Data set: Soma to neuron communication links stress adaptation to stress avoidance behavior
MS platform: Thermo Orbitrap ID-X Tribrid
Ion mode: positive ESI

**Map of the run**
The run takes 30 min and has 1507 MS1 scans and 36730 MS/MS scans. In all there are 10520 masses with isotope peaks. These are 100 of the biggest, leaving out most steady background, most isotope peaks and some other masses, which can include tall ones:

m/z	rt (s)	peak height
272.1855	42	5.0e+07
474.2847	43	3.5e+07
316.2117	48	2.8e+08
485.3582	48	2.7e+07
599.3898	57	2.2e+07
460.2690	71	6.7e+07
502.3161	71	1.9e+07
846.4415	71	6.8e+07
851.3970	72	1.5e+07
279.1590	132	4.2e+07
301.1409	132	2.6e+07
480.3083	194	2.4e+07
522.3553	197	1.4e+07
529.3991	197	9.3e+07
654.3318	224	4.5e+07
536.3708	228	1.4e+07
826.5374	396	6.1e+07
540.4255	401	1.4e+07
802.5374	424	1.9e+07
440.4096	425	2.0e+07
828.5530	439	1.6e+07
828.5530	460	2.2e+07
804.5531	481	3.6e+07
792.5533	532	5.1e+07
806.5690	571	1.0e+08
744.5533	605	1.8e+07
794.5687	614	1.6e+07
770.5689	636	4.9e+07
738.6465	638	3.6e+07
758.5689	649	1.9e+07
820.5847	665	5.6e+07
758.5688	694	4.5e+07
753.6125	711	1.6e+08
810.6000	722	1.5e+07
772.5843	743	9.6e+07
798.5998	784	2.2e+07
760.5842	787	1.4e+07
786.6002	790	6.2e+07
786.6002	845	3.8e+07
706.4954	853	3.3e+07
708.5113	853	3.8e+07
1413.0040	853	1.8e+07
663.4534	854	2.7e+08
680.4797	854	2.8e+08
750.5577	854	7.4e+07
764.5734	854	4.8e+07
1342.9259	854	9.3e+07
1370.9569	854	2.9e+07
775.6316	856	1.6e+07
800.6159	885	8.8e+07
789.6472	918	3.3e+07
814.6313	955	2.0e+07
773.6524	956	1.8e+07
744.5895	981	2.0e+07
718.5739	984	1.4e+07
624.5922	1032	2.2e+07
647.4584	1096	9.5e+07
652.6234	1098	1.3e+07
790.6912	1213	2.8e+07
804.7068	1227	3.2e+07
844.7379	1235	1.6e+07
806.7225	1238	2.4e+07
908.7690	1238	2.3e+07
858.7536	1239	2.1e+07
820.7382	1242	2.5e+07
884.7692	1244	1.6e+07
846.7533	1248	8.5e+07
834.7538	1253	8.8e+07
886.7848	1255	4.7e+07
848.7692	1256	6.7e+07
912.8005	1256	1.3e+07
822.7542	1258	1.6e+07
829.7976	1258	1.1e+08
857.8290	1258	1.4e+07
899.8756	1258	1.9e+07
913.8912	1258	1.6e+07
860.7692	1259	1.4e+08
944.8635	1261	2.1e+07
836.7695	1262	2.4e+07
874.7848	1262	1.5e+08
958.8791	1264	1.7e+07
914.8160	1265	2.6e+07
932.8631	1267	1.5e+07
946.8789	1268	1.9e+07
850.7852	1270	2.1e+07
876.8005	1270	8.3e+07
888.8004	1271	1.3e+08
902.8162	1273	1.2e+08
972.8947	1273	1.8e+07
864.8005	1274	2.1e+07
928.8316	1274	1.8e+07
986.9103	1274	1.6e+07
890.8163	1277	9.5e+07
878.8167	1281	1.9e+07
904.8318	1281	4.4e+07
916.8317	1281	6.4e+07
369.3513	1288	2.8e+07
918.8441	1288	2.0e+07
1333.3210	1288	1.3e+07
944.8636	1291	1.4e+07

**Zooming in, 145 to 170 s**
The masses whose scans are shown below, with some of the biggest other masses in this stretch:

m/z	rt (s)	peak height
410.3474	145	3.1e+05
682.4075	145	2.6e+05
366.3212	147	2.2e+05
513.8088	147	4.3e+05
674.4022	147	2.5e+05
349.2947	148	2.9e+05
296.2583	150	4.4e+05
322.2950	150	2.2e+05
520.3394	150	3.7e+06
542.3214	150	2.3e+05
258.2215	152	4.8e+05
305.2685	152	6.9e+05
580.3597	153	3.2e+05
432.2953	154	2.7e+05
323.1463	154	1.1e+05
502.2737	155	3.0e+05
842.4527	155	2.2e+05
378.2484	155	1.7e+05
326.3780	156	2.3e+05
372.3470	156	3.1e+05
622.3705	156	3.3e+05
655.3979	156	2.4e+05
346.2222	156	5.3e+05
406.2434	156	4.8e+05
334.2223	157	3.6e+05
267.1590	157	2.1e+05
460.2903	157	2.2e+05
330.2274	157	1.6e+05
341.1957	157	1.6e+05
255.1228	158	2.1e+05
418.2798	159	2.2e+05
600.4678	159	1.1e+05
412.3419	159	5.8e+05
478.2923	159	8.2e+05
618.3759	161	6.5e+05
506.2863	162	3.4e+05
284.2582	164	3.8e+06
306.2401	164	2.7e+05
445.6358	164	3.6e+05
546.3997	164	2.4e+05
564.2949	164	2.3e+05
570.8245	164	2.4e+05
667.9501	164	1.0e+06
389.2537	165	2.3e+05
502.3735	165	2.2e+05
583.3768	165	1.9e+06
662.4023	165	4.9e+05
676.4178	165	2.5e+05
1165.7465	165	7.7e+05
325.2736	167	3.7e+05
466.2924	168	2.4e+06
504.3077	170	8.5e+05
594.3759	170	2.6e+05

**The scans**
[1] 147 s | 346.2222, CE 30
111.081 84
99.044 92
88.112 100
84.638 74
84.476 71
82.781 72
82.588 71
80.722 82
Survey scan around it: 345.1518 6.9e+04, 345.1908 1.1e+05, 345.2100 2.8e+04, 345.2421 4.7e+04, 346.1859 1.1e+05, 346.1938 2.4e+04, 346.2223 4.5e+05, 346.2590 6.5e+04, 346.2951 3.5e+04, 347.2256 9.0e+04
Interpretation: The ion is C17H32NO6+. Much of the strong signal is not assigned to this ion.

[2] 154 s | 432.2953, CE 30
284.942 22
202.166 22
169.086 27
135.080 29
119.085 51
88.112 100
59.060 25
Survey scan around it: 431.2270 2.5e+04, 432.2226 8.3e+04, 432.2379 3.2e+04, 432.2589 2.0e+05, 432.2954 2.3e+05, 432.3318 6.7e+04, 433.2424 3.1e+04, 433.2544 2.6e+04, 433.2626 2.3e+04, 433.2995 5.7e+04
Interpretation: Low-mass fragments fit 169.086 C9H13O3+, 119.085 C9H11+, 88.112 C5H14N+, 59.060 C2H7N2+. Tentative formulas, best first: C22H42NO7+ 0.47. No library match. The spectrum may be mixed.

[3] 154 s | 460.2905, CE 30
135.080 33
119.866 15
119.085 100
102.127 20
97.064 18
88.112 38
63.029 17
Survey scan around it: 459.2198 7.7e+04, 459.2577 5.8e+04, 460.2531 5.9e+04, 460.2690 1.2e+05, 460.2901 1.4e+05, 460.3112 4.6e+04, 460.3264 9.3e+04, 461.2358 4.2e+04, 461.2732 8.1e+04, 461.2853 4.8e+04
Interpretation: Tentative formulas, best first: C23H42NO8+ 0.88. If C23H42NO8+: assigned ions: 135.080 C9H11O+, 119.085 C9H11+, 97.064 C6H9O+. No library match. The spectrum may be mixed.

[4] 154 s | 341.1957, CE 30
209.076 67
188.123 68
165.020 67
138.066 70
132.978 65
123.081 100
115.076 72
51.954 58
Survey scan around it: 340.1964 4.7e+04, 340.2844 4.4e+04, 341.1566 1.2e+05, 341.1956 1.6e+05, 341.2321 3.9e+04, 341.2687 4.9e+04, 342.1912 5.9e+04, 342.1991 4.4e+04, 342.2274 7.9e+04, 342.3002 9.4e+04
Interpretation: Tentative composition C18H29O6+. This scan alone may not settle the call. The spectrum may be mixed.

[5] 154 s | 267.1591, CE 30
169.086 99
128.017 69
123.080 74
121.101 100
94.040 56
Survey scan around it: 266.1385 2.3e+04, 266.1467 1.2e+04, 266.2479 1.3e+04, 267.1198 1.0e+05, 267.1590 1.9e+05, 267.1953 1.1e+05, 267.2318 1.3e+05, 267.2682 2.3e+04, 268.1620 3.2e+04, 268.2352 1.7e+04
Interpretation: The ion is C15H23O4+.
Chance of each structure for C15H22O4 [M+H]+: CC(=O)C=CC12OC1(C)C(OC(C)=O)CCC2(C)C: 0.18; other: 0.82
Fragment ions: 121.101 C9H13+; 123.080 C8H11O+; 169.086 C9H13O3+ (C6H10O lost)

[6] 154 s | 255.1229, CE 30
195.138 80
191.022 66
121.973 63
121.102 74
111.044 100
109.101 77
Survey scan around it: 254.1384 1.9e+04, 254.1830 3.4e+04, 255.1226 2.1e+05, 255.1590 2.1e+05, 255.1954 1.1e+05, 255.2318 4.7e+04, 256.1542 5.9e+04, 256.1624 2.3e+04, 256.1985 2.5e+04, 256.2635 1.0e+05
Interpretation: Tentative composition C13H19O5+. This scan alone may not settle the call. The spectrum may be mixed.
Fragment ions: 109.101 C8H13+; 111.044 C6H7O2+

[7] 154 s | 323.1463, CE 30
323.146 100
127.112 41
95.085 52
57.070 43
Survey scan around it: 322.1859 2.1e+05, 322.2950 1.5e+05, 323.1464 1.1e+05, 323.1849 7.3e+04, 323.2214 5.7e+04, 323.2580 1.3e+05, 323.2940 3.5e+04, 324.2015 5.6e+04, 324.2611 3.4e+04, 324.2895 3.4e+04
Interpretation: Tentative composition C15H24NaO6+. This ion alone may not settle the call. The spectrum may be mixed.
Fragment ions: 57.070 C4H9+; 95.085 C7H11+; 127.112 C8H15O+; 323.146 C15H24NaO6+ precursor

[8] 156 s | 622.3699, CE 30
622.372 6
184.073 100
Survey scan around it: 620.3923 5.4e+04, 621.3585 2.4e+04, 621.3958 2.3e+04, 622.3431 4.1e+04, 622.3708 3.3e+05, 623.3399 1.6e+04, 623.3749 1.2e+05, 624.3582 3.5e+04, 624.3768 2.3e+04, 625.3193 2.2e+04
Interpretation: The ion is C30H57NO10P+.
Fragment ions: 184.073 C5H15NO4P+; 622.372 C30H57NO10P+ precursor

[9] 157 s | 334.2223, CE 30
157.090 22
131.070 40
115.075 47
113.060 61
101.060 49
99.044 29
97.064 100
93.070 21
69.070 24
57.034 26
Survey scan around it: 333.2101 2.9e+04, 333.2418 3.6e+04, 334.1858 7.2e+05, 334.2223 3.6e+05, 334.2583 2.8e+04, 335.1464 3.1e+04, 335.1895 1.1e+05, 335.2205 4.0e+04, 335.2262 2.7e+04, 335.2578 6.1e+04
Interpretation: The ion is C16H32NO6+.
Fragment ions: 57.034 C3H5O+; 69.070 C5H9+; 93.070 C7H9+; 97.064 C6H9O+; 99.044 C5H7O2+; 101.060 C5H9O2+; 113.060 C6H9O2+; 115.075 C6H11O2+; 131.070 C6H11O3+

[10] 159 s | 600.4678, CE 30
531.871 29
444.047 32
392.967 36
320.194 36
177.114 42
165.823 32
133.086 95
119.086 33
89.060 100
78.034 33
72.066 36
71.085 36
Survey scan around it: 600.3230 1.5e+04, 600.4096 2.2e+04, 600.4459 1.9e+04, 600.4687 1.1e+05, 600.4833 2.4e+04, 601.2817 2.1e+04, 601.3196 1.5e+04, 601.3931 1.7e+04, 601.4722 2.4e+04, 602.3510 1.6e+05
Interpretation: The ion is C30H66NO10+.
Fragment ions: 71.085 C5H11+; 89.060 C4H9O2+; 119.086 C9H11+; 133.086 C6H13O3+; 177.114 C11H15NO+•

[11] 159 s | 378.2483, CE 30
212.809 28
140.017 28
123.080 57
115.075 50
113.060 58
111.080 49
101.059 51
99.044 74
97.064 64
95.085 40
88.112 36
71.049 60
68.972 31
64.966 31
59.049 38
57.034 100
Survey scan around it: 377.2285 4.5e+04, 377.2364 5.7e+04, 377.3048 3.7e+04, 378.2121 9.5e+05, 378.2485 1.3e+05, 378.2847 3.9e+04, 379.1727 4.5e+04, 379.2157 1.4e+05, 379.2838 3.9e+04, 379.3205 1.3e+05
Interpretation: The ion is C18H36NO7+.
Fragment ions: 57.034 C3H5O+; 59.049 C3H7O+; 71.049 C4H7O+; 88.112 C5H14N+; 95.085 C7H11+; 97.064 C6H9O+; 99.044 C5H7O2+; 101.059 C5H9O2+; 111.080 C7H11O+; 113.060 C6H9O2+; 115.075 C6H11O2+; 123.080 C8H11O+

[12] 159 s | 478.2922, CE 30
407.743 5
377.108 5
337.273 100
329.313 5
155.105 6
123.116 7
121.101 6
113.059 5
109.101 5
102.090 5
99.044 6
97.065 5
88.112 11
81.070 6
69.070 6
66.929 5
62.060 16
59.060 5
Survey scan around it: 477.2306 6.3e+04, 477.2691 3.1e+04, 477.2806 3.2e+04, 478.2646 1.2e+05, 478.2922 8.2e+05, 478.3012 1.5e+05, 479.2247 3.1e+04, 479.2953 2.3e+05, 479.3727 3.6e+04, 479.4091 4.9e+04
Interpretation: LPE 18:2, C23H44NO7P, [M+H]+; lysophosphatidylethanolamine by its class-specific fragments. Double-bond position and branching are not determined.
Fragment ions: 62.060 C2H8NO+; 69.070 C5H9+; 81.070 C6H9+; 88.112 C5H14N+; 97.065 C6H9O+; 99.044 C5H7O2+; 102.090 C5H12NO+; 109.101 C8H13+; 113.059 C6H9O2+; 121.101 C9H13+; 123.116 C9H15+; 337.273 C21H37O3+

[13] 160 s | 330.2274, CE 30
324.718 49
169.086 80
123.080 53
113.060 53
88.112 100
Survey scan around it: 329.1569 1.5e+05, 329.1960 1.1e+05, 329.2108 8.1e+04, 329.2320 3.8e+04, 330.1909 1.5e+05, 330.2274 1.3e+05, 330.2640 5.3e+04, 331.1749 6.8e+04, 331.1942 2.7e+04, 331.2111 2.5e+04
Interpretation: The ion is C17H32NO5+.
Fragment ions: 88.112 C5H14N+; 113.060 C6H9O2+; 123.080 C8H11O+; 169.086 C9H13O3+

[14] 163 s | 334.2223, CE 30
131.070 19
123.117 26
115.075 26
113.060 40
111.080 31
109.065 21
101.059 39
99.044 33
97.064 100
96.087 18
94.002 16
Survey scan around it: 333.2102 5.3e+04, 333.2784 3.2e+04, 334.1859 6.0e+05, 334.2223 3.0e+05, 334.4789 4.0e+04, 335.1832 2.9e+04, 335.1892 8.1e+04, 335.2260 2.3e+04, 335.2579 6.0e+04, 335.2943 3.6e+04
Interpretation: The ion is C16H32NO6+.
Fragment ions: 97.064 C6H9O+; 99.044 C5H7O2+; 101.059 C5H9O2+; 109.065 C7H9O+; 111.080 C7H11O+; 113.060 C6H9O2+; 115.075 C6H11O2+; 123.117 C9H15+; 131.070 C6H11O3+

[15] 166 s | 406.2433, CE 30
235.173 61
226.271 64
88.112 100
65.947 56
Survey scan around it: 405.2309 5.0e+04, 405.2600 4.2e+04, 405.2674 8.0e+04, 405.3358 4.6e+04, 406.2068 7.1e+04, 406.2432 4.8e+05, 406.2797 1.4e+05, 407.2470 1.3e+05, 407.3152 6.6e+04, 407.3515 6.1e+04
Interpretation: Tentative composition C19H36NO8+. This scan alone may not settle the call.

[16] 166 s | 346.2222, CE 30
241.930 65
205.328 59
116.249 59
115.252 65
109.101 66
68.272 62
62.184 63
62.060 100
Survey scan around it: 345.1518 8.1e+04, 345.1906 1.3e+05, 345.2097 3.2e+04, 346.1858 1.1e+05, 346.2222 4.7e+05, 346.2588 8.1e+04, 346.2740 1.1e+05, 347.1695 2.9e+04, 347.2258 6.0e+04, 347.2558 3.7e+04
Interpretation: Tentative composition C17H32NO6+. This scan alone may not settle the call. Much of the strong signal is not assigned to this ion.

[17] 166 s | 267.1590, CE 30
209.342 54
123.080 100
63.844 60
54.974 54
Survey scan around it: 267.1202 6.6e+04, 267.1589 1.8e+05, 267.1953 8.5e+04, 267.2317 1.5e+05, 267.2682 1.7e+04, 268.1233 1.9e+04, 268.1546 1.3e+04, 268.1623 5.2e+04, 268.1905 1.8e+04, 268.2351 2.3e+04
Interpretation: The ion is C15H23O4+. This scan alone may not settle the call. The spectrum may be mixed.

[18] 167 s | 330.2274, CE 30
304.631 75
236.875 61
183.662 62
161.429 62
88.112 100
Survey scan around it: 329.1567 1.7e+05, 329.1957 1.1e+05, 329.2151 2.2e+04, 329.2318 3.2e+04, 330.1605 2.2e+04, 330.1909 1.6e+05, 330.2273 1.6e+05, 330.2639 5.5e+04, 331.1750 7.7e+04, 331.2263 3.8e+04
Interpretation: The ion is C17H32NO5+. This scan alone may not settle the call. Much of the strong signal is not assigned to this ion. The spectrum may be mixed.

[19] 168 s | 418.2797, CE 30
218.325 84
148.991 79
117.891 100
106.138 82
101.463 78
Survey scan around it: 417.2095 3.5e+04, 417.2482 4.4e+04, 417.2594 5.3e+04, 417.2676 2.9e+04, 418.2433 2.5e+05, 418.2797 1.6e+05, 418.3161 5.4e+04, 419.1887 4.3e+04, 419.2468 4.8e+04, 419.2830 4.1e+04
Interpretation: Tentative composition C21H40NO7+. This scan alone may not settle the call. Much of the strong signal is not assigned to this ion. The spectrum may be mixed.

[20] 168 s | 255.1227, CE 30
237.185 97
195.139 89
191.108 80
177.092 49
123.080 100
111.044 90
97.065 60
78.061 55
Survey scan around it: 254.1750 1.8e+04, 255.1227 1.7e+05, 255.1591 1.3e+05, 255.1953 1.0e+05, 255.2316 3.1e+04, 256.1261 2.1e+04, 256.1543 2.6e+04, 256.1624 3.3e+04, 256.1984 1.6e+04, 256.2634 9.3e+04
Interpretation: Tentative composition C13H19O5+. This scan alone may not settle the call. The spectrum may be mixed.

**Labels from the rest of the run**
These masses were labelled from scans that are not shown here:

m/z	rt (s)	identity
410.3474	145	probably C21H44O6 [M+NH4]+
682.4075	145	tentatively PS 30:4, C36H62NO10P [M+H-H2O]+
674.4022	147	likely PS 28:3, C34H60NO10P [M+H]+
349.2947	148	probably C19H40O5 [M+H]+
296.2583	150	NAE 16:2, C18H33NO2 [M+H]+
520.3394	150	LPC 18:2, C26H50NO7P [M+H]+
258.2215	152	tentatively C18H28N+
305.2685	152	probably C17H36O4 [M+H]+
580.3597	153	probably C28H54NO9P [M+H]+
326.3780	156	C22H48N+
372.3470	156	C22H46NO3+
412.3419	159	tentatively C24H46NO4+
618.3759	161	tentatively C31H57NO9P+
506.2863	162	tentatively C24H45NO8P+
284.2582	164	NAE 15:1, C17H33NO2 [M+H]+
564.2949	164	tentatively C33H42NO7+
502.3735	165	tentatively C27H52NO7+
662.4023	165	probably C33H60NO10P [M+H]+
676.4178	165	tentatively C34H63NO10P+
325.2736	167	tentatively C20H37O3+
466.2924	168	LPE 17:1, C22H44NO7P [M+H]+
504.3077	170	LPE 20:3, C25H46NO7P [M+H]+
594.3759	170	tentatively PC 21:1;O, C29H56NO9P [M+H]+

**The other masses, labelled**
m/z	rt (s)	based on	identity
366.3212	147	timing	probably [M+NH4]+ of the molecule that gives 349.2947 (C19H40O5)
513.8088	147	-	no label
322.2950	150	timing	probably [M+NH4]+ of the molecule that gives 305.2685 (C17H36O4)
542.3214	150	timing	probably [M+Na]+ of the molecule that gives 520.3394 (LPC 18:2)
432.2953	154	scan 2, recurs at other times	no label (perhaps background, or a peak's tail)
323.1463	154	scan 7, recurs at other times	tentatively C15H24NaO6+ (the spectrum may be mixed) (perhaps background, or a peak's tail)
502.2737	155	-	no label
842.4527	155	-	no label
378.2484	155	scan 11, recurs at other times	C18H36NO7+ (perhaps background, or a peak's tail)
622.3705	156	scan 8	C30H57NO10P+
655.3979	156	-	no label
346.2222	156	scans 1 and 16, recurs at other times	probably C17H32NO6+ (the spectrum may be mixed) (perhaps background, or a peak's tail)
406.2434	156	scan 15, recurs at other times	tentatively C19H36NO8+ (perhaps background, or a peak's tail)
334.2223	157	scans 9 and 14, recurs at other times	C16H32NO6+ (perhaps background, or a peak's tail)
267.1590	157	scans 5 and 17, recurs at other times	C15H23O4+ (perhaps background, or a peak's tail)
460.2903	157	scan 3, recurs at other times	no label (perhaps background, or a peak's tail)
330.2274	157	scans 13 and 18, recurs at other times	C17H32NO5+ (perhaps background, or a peak's tail)
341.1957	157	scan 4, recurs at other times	tentatively C18H29O6+ (the spectrum may be mixed) (perhaps background, or a peak's tail)
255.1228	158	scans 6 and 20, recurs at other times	tentatively C13H19O5+ (the spectrum may be mixed) (perhaps background, or a peak's tail)
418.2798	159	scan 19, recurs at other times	tentatively C21H40NO7+ (the spectrum may be mixed) (perhaps background, or a peak's tail)
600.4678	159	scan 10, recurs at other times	C30H66NO10+ (perhaps background, or a peak's tail)
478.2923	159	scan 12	LPE 18:2, C23H44NO7P [M+H]+
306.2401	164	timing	probably [M+Na]+ of the molecule that gives 284.2582 (NAE 15:1)
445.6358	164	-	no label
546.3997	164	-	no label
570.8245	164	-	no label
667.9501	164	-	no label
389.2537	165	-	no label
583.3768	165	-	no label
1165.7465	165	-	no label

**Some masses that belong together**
- At 148 s, 2 masses probably come from one molecule, C19H40O5: 349.2947 [M+H]+ and 366.3212 [M+NH4]+.
- At 150 s, 2 masses probably come from one molecule, LPC 18:2 (C26H50NO7P): 520.3394 [M+H]+ and 542.3214 [M+Na]+.
- At 152 s, 2 masses probably come from one molecule, C17H36O4: 305.2685 [M+H]+ and 322.2950 [M+NH4]+.
- At 164 s, 2 masses probably come from one molecule, NAE 15:1 (C17H33NO2): 284.2582 [M+H]+ and 306.2401 [M+Na]+.